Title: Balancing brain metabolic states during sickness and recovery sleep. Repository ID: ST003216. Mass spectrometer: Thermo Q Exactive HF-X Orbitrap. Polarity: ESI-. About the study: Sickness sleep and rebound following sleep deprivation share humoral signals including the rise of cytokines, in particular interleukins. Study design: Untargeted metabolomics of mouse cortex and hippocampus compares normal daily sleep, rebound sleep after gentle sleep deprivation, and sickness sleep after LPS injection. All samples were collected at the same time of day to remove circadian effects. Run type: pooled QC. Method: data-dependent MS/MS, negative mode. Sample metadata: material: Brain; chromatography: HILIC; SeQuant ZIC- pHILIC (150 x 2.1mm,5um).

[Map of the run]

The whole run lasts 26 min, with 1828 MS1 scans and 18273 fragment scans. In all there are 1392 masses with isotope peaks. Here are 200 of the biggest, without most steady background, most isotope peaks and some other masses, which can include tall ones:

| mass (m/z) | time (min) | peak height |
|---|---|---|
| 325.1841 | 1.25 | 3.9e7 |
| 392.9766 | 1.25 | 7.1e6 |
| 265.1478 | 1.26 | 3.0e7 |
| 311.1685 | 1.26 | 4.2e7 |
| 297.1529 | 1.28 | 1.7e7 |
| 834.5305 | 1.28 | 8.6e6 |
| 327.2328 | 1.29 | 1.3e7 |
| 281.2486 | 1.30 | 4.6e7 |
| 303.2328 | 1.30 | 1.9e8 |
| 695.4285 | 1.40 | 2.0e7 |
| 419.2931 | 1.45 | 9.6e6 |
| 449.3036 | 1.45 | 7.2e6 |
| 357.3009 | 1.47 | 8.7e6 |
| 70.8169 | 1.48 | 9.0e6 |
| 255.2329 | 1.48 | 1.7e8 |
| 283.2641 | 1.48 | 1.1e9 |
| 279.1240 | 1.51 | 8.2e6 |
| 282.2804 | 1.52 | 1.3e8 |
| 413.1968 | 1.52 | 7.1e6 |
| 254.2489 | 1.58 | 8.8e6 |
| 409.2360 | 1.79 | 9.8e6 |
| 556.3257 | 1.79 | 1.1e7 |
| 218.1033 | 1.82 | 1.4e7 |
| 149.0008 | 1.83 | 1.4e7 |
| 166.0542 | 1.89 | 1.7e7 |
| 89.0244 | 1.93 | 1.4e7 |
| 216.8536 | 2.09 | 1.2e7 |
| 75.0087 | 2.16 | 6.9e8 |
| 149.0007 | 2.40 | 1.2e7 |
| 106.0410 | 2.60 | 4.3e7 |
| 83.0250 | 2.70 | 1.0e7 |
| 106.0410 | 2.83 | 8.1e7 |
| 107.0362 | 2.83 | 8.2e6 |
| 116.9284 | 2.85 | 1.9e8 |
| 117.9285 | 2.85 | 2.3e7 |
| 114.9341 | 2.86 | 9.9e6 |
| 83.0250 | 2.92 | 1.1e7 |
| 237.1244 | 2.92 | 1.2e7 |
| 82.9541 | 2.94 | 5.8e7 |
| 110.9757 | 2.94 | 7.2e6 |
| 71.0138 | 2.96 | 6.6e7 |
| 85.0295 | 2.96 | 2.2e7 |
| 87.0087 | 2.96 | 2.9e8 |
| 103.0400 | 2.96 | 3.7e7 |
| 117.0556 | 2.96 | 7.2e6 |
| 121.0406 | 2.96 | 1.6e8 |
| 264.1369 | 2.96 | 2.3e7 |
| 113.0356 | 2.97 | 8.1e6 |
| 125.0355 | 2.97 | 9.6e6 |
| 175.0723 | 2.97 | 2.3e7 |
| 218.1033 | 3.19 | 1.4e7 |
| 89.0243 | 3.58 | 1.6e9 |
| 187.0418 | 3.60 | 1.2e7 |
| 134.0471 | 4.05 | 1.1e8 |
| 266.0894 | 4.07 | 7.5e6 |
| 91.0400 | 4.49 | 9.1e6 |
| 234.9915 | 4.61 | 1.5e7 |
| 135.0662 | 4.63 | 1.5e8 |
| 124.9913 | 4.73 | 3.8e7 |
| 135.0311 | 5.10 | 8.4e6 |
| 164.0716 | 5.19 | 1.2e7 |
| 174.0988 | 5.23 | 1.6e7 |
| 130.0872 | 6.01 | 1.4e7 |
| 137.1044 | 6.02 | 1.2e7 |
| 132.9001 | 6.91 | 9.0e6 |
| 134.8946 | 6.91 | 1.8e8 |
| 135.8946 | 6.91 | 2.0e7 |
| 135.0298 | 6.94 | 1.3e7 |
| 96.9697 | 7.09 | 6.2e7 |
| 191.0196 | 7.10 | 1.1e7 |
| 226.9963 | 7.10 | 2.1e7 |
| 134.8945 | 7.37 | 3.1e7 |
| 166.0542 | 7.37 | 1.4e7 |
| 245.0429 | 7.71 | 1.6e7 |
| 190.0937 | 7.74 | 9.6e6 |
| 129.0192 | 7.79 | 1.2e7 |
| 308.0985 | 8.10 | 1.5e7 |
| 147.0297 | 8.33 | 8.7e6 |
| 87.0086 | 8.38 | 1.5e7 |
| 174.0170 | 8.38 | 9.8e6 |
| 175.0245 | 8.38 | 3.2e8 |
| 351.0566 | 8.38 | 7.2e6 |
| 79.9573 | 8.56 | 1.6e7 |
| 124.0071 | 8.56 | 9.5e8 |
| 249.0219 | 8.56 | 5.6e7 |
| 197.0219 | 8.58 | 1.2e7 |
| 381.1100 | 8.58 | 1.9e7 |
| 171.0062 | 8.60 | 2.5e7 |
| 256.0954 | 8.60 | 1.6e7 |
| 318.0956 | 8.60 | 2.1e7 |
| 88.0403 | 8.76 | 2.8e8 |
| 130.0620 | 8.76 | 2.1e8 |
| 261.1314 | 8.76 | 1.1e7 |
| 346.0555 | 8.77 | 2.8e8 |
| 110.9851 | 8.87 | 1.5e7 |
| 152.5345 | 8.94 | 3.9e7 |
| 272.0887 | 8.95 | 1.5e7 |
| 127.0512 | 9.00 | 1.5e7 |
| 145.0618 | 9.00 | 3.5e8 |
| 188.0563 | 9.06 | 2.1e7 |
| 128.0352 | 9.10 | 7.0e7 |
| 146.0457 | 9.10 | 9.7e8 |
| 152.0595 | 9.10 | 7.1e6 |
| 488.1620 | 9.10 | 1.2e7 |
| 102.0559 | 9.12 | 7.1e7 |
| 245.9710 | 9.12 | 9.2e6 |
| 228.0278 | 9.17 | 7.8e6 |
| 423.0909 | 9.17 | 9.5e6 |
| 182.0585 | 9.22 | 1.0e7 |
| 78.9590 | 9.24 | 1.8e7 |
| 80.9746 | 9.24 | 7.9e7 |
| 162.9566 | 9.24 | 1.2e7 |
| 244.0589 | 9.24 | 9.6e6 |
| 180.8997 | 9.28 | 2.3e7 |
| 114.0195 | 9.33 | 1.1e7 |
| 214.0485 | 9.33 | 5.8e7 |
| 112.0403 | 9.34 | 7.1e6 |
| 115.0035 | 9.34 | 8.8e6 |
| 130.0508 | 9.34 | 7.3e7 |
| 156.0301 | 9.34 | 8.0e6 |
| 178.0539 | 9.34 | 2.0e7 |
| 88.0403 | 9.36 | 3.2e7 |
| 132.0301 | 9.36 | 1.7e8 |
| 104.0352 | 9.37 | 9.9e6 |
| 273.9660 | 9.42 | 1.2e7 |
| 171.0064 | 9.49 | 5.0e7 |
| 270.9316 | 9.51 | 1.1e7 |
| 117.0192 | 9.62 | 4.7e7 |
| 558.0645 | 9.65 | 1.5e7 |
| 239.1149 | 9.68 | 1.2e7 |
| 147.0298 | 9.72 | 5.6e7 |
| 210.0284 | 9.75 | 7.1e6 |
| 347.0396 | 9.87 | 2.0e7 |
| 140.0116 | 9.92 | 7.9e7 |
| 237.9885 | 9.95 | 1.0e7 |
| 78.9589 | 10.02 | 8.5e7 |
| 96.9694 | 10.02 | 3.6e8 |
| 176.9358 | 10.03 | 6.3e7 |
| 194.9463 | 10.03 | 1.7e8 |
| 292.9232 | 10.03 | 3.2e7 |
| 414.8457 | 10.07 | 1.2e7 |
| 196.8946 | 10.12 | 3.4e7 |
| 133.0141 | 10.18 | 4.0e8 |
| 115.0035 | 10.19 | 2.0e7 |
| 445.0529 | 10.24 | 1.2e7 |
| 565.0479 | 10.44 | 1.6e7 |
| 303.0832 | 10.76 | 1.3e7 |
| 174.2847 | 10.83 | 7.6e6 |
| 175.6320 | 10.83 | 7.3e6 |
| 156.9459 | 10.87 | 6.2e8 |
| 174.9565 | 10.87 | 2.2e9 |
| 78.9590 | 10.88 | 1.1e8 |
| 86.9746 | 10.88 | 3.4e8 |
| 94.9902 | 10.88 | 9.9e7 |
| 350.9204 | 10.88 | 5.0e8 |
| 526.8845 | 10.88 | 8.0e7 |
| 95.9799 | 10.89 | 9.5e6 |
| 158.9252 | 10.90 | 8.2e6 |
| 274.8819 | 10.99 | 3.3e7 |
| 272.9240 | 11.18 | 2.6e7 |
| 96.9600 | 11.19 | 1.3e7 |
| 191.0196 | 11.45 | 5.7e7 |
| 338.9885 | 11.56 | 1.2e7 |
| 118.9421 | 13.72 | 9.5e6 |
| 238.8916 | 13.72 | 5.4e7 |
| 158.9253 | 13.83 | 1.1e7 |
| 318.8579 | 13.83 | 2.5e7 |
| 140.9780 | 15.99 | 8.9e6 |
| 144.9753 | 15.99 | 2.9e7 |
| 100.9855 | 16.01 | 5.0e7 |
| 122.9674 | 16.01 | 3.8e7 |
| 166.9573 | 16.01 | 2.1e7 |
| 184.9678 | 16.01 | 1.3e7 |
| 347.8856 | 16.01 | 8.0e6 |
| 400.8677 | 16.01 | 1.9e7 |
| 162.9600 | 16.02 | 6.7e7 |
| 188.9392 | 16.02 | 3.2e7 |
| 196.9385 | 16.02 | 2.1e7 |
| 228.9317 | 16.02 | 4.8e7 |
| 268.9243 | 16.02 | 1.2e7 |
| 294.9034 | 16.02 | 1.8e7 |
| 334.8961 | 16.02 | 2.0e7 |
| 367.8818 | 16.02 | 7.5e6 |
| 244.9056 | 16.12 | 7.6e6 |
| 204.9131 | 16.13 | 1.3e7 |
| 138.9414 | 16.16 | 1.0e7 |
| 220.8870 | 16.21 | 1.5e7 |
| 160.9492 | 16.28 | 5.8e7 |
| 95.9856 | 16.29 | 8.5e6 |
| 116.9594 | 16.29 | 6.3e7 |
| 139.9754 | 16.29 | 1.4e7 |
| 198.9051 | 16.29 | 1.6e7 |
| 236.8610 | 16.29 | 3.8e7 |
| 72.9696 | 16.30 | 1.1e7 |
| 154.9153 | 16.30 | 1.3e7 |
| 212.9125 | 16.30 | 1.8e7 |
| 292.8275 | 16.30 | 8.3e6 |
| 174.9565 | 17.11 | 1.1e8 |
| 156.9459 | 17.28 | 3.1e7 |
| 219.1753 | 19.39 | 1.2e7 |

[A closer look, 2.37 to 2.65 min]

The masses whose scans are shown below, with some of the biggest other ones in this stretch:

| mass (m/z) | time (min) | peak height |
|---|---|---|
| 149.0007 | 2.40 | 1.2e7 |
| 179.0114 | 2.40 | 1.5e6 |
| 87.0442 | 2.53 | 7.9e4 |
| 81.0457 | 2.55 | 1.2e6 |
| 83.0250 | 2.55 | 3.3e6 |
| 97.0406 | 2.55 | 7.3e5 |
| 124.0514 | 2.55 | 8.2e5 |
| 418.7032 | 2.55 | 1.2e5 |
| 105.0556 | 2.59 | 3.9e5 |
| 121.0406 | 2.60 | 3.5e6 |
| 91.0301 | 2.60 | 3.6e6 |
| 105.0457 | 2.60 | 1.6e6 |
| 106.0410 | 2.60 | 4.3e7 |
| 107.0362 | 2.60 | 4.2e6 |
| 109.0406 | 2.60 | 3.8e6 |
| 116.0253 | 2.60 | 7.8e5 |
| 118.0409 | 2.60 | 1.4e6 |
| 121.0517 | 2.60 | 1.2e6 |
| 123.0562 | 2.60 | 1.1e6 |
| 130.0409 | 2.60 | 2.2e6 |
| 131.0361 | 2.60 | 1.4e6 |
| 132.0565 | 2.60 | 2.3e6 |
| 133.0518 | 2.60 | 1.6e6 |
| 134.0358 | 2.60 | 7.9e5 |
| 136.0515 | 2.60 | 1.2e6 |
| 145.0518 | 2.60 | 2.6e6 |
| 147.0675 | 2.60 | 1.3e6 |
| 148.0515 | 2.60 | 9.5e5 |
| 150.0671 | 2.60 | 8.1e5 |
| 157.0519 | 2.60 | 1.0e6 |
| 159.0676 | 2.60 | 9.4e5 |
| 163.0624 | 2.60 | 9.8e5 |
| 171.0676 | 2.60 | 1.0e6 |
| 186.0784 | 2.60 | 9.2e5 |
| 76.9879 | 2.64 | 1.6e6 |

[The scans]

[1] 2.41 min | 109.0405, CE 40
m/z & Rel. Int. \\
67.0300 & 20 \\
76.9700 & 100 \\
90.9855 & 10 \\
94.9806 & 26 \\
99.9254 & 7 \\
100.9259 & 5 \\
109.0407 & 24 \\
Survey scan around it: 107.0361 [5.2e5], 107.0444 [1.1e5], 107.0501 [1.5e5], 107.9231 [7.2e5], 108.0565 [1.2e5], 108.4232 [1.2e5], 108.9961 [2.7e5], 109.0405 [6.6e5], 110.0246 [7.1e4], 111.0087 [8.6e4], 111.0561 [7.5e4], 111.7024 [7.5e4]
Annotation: Precursor loses C2H2O to 67.0300. Composition C5H5N2O-; not identified further. A better scan would help confirm this. Much of the strong signal is not assigned to this ion.

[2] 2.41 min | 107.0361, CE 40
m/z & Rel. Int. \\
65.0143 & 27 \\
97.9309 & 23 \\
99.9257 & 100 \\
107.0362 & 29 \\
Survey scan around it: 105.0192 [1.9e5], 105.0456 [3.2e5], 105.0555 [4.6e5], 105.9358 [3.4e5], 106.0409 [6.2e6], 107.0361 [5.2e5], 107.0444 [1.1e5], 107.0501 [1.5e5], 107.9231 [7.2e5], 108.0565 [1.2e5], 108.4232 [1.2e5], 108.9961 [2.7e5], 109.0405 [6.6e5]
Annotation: Best ion formula, uncertain: C4H3N4-.

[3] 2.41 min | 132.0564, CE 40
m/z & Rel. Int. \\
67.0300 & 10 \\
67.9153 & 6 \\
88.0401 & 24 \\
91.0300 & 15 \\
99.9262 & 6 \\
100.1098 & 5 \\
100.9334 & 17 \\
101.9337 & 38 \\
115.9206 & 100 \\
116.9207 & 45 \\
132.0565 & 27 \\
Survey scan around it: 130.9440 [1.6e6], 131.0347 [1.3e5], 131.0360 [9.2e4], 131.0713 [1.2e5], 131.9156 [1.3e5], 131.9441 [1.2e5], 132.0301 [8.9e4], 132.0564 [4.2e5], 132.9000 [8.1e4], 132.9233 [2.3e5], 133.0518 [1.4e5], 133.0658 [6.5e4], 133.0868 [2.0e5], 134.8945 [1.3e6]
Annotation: Assigned ions: 91.0300 C5H3N2-, 67.0300 C3H3N2-. Best ion formula, uncertain: C7H6N3-. Much of the strong signal is not assigned to this ion.

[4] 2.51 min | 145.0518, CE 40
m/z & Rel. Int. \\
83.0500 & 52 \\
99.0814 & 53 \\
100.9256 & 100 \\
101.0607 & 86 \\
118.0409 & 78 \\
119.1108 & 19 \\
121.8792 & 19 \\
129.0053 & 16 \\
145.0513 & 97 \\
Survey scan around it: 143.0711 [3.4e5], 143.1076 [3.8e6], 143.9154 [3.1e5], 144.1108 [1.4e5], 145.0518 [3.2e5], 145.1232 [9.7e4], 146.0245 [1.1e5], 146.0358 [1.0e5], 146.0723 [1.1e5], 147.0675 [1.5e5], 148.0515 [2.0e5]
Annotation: Composition C6H9O4-; not identified further.

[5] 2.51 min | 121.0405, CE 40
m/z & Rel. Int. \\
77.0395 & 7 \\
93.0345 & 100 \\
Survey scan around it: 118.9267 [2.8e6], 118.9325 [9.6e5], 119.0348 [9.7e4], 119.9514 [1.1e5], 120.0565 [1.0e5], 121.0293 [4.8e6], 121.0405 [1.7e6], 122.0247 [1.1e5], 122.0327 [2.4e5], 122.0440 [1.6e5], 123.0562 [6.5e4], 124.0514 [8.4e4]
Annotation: Ion C6H5N2O-, likely [M-H]- of C6H6N2O; structure open. The spectrum may be mixed.

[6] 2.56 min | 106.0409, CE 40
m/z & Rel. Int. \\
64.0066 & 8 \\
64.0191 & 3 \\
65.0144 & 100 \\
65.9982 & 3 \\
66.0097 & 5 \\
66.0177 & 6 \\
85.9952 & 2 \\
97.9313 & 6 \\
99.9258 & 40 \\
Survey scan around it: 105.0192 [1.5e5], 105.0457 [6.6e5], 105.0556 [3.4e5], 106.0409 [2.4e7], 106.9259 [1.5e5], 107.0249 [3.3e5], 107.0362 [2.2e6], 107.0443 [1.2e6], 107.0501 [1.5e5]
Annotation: Ion C5H4N3-, likely [M-H]- of C5H5N3; structure open.

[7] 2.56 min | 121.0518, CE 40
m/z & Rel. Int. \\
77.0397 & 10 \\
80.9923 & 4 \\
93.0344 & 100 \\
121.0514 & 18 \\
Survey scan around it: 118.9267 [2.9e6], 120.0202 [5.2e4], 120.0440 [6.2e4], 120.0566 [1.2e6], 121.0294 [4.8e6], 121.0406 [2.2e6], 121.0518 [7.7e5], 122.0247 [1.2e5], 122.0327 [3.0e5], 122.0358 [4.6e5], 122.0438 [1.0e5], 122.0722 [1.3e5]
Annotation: Composition C5H5N4-; not identified further. May be an in-source fragment. The spectrum may be mixed.

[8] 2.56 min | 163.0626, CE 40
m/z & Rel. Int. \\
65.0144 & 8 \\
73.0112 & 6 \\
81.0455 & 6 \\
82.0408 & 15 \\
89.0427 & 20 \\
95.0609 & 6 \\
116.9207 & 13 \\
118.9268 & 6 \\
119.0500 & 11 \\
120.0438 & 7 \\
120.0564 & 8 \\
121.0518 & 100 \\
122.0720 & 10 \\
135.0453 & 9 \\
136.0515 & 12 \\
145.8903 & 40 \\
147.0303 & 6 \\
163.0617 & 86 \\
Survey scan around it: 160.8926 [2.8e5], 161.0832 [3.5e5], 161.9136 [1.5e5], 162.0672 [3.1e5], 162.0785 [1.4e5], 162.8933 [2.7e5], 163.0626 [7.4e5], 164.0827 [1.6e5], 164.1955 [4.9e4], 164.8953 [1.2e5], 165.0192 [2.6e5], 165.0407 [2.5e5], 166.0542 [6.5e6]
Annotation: Assigned ions: 136.0515 C6H6N3O-, 121.0518 C5H5N4-, 82.0408 C3H4N3-. Composition C7H7N4O-; not identified further.

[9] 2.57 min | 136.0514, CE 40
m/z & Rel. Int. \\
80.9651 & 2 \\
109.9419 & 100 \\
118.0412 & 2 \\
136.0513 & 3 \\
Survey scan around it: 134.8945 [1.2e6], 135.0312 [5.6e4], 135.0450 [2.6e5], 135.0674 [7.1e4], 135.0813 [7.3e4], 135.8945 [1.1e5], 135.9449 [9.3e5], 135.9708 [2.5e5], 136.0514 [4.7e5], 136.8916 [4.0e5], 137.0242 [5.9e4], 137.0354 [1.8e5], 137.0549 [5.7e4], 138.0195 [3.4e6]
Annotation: Comes out with scan 8, whose fragments include this mass, so it may be a piece broken off in the ion source. From this scan alone: Best ion formula, uncertain: C6H6N3O-. A better scan would help confirm this. Much of the strong signal is not assigned to this ion. The spectrum may be mixed.

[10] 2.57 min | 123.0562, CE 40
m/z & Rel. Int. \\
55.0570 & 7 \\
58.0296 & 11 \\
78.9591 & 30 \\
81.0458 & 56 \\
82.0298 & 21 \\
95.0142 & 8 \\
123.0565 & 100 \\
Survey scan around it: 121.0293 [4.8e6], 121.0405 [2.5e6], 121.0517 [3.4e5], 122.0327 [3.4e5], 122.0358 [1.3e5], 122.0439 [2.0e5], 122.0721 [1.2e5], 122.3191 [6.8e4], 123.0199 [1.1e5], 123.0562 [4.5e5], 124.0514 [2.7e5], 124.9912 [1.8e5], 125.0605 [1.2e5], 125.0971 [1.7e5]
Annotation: Assigned ions: 82.0298 C4H4NO-, 81.0458 C4H5N2-, 58.0296 C2H4NO-. Ion C6H7N2O-, likely [M-H]- of C6H8N2O; structure open.
Ranked candidates for C6H8N2O [M-H]-:
18% N-[(E)-1-cyanoprop-1-en-2-yl]acetamide, CC(=O)NC(C)=CC#N
82% something else

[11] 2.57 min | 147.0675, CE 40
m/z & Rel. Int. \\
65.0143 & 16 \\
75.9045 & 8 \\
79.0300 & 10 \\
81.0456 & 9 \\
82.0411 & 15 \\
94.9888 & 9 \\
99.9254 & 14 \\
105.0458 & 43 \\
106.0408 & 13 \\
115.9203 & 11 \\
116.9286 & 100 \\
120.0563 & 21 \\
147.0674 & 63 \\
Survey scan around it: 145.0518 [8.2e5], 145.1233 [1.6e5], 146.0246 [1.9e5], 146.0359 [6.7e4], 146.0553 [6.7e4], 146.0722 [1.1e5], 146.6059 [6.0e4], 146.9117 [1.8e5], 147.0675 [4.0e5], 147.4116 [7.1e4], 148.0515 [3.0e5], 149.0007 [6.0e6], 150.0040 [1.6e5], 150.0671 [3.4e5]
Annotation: Precursor loses HCN to 120.0563.

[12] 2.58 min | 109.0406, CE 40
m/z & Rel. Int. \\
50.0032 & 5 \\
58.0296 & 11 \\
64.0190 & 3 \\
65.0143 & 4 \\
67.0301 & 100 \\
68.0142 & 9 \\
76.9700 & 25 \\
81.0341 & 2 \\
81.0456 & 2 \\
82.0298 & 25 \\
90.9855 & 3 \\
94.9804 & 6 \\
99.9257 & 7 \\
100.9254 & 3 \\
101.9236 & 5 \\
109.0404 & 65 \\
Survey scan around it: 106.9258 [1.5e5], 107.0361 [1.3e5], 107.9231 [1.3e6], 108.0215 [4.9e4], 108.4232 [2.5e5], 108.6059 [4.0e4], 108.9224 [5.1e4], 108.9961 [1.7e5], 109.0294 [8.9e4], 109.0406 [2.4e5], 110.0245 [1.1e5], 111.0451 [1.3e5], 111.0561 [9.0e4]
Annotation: Assigned ions: 82.0298 C4H4NO-, 68.0142 C3H2NO-, 67.0301 C3H3N2-, 50.0032 C3N-. Ion C5H5N2O-, likely [M-H]- of C5H6N2O; structure open.
Ranked candidates for C5H6N2O [M-H]-:
33% N-[(Z)-2-cyanoethenyl]acetamide, CC(=O)NC=CC#N
12% N-(1-cyanoethenyl)acetamide, C=C(C#N)NC(C)=O
4% 1-Acetylimidazole, CC(=O)n1ccnc1
51% something else

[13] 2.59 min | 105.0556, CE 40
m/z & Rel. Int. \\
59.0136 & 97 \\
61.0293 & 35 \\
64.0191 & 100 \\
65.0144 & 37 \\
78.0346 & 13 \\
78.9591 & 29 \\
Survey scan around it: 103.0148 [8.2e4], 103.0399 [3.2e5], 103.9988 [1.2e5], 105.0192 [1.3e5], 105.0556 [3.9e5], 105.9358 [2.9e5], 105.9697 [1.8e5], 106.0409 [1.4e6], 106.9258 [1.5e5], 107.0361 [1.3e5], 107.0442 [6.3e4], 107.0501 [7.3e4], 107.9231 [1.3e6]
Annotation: Precursor loses C2H6O to 59.0136.

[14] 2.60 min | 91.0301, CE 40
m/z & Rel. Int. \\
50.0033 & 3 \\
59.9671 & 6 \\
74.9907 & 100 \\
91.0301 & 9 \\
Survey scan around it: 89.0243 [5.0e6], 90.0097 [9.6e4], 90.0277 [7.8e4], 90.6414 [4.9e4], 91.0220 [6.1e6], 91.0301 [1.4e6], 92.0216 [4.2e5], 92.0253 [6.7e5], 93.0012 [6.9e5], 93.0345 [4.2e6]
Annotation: Composition C5H3N2-; not identified further. This ion alone may not settle the call. Much of the strong signal is not assigned to this ion. The spectrum may be mixed.

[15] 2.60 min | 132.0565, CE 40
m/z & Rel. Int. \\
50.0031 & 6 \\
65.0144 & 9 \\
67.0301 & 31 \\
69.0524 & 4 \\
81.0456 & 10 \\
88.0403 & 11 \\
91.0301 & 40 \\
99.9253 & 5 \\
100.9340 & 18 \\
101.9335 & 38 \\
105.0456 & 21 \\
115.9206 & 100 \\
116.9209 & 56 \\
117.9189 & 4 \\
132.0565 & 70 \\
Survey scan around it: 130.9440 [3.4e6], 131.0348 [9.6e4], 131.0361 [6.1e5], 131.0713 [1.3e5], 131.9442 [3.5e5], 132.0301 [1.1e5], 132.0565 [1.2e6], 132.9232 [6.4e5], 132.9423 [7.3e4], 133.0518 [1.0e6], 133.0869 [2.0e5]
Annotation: Precursor loses HCN to 105.0456. Peaks explained: 105.0456 C6H5N2-, 91.0301 C5H3N2-, 67.0301 C3H3N2-. Best ion formula, uncertain: C7H6N3-. Much of the strong signal is not assigned to this ion.

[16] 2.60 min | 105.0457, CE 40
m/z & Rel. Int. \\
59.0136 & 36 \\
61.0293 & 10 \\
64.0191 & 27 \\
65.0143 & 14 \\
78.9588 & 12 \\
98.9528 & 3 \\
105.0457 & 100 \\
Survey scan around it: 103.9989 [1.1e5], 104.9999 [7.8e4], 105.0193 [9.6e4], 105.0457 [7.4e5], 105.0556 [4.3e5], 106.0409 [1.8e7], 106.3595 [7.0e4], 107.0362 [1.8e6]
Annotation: Composition C6H5N2-; not identified further. This ion alone may not settle the call.

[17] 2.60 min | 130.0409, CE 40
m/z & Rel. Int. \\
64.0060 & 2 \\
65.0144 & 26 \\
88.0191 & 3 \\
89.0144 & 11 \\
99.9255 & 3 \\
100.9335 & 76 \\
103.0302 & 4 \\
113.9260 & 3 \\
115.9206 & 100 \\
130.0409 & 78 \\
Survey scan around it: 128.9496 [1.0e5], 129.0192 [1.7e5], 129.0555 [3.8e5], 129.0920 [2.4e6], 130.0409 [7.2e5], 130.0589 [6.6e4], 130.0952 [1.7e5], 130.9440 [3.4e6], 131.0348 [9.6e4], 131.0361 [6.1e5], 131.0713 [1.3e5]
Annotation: Best ion formula, uncertain: C7H4N3-. This ion alone may not settle the call. Much of the strong signal is not assigned to this ion.

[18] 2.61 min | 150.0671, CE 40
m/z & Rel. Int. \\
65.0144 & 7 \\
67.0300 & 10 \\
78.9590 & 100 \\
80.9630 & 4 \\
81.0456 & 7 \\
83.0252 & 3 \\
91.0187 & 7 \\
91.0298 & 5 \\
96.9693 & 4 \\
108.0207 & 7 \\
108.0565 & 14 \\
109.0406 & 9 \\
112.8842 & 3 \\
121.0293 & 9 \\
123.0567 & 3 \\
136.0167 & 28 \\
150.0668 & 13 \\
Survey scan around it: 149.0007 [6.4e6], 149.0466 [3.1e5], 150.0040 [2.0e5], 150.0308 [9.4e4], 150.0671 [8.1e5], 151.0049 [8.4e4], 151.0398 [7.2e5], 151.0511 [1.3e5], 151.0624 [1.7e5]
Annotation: Precursor loses C2H2O to 108.0565. Best ion formula, uncertain: C7H8N3O-.

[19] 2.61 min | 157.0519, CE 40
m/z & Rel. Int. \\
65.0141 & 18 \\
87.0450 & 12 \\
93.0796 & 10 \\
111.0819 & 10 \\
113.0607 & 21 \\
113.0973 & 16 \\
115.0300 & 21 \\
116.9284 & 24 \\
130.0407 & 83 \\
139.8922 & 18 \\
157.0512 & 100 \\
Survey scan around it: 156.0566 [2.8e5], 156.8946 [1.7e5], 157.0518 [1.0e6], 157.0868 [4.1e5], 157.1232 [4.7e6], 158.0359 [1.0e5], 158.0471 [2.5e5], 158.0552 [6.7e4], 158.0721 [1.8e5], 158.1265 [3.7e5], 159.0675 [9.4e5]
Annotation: Precursor loses HCN to 130.0407. Fragment formulas: 130.0407 C7H4N3-, 65.0141 C3HN2-. Ion C8H5N4-, likely [M-H]- of C8H6N4; structure open. The spectrum may be mixed.
Ranked candidates for C8H6N4 [M-H]-:
20% 5,6-dimethylpyrazine-2,3-dicarbonitrile, Cc1nc(C#N)c(C#N)nc1C
4% 6-amino-4-methylpyridine-2,3-dicarbonitrile, Cc1cc(N)nc(C#N)c1C#N
76% something else

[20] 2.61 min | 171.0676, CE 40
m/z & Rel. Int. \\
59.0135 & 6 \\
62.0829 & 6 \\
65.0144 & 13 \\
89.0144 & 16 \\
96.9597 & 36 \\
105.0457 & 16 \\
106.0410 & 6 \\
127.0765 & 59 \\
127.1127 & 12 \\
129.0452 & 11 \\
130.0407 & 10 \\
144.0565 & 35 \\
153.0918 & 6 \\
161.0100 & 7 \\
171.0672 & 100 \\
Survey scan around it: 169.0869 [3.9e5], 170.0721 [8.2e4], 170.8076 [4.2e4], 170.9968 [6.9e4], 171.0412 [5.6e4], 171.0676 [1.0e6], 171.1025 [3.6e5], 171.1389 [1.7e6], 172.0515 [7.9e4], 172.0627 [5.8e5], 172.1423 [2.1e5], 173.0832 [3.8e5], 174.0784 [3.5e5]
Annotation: Precursor loses HCN to 144.0565. Best ion formula, uncertain: C9H7N4-. The call may need more than this one scan. The spectrum may be mixed.

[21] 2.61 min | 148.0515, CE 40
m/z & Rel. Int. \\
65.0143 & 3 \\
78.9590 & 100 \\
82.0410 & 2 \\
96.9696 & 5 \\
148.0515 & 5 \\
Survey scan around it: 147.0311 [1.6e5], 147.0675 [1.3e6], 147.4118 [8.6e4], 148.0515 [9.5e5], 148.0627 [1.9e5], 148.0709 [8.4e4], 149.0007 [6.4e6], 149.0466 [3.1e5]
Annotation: Ion C7H6N3O-, likely [M-H]- of C7H7N3O; structure open. Much of the strong signal is not assigned to this ion.

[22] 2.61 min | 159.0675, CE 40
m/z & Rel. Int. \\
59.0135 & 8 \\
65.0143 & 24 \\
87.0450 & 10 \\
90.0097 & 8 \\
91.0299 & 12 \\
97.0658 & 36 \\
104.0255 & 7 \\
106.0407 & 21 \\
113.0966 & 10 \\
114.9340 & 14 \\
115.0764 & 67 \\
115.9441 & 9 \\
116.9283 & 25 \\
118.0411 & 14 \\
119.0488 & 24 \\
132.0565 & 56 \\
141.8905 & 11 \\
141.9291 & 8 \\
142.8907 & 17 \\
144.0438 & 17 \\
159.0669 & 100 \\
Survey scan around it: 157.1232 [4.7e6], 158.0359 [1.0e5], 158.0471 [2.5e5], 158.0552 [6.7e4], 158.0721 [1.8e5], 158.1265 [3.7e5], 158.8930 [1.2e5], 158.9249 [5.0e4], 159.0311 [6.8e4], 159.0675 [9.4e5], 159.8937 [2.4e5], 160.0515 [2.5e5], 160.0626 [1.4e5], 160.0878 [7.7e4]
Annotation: Precursor loses HCN to 132.0565. Fragment formulas: 132.0565 C7H6N3-, 118.0411 C6H4N3-, 106.0407 C5H4N3-, 91.0299 C5H3N2-, 90.0097 C4N3-, 65.0143 C3HN2-. Best ion formula, uncertain: C8H7N4-.

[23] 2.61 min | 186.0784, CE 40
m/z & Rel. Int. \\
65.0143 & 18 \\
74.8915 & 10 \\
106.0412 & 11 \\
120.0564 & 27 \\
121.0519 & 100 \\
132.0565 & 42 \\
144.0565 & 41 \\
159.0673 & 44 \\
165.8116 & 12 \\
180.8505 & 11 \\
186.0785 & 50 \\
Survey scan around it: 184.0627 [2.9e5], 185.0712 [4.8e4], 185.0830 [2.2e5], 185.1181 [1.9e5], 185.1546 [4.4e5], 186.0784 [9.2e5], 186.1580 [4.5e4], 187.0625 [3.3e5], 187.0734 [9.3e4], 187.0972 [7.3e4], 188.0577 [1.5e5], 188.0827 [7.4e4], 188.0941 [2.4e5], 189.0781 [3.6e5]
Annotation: Fragment formulas: 159.0673 C8H7N4-, 144.0565 C8H6N3-, 132.0565 C7H6N3-, 121.0519 C5H5N4-. Ion C9H8N5-, likely [M-H]- of C9H9N5; structure open.

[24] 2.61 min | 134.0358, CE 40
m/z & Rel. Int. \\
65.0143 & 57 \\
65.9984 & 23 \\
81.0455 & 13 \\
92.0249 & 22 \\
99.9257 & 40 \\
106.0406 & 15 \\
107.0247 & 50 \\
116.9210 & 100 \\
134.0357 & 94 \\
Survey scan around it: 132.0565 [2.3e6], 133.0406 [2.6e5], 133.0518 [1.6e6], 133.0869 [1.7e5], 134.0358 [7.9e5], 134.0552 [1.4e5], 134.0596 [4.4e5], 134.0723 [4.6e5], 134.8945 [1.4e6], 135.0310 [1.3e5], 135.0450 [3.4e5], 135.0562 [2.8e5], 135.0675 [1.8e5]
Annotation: Precursor loses HCN to 107.0247. Fragments: 107.0247 C5H3N2O-, 65.0143 C3HN2-. Ion C6H4N3O-, likely [M-H]- of C6H5N3O; structure open. The spectrum may be mixed.
Ranked candidates for C6H5N3O [M-H]-:
20% 1H-pyrrolo[2,3-b]pyrazin-2-ol, Oc1cnc2nccc-2[nH]1
12% 1,6-dihydroimidazo[4,5-b]pyridin-7-one, O=C1CC=Nc2nc[nH]c21
8% On1ccc2ncnc-2c1
3% 5-imidazolylisoxazole, c1cc(-c2ncc[nH]2)on1
57% something else

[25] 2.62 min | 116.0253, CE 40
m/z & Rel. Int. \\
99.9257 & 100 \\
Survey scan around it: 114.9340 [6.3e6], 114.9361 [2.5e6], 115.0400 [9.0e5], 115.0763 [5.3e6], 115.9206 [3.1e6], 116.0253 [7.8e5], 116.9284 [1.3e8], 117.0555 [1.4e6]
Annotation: Composition C6H2N3-; not identified further. This ion alone may not settle the call. Much of the strong signal is not assigned to this ion. The spectrum may be mixed.

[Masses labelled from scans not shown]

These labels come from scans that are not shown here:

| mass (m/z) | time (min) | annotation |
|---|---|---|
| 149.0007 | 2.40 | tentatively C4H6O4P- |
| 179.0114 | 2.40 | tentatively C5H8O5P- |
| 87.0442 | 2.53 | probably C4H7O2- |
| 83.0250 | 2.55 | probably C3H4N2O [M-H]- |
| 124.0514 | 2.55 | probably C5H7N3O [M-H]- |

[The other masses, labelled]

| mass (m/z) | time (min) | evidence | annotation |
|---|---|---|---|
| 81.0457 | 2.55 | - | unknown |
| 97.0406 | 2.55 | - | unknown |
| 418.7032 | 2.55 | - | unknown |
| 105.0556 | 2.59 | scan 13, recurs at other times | unknown (perhaps background, or a peak's tail) |
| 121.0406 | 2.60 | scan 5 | probably C6H6N2O [M-H]- (the spectrum may be mixed) |
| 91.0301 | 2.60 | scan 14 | probably C5H3N2- (the spectrum may be mixed) |
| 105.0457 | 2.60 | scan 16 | probably C6H5N2- |
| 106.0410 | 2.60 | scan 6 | probably C5H5N3 [M-H]- |
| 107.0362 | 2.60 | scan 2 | tentatively C4H3N4- |
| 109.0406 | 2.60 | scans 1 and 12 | probably C5H6N2O [M-H]- |
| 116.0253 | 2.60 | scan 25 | probably C6H2N3- (the spectrum may be mixed) |
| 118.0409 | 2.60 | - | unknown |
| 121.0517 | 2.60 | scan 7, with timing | C5H5N4-, probably an in-source fragment of the molecule that gives 186.0784 (C9H9N5) |
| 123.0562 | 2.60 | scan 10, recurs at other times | probably C6H8N2O [M-H]- (perhaps background, or a peak's tail) |
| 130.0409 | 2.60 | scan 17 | tentatively C7H4N3- (the spectrum may be mixed) |
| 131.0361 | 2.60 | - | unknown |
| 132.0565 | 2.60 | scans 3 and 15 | tentatively C7H6N3- (the spectrum may be mixed) |
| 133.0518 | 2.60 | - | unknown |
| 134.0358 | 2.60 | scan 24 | probably C6H5N3O [M-H]- (the spectrum may be mixed) |
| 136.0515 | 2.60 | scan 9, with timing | C6H6N3O-, probably an in-source fragment of the molecule that gives 163.0624 (C7H7N4O-) |
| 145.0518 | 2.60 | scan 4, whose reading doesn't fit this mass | unknown |
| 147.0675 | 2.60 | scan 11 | unknown |
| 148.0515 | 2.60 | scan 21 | probably C7H7N3O [M-H]- (the spectrum may be mixed) |
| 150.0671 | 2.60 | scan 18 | tentatively C7H8N3O- |
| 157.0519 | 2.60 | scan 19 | probably C8H6N4 [M-H]- (the spectrum may be mixed) |
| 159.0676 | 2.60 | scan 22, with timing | C8H7N4-, probably an in-source fragment of the molecule that gives 186.0784 (C9H9N5) |
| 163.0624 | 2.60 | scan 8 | C7H7N4O- |
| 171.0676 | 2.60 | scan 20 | tentatively C9H7N4- (the spectrum may be mixed) |
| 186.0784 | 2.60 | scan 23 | probably C9H9N5 [M-H]- |
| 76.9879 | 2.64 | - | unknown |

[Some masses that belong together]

- At 2.60 min, 3 masses probably come from one molecule, C9H9N5: 186.0784 [M-H]-, 121.0517 fragment and 159.0676 fragment.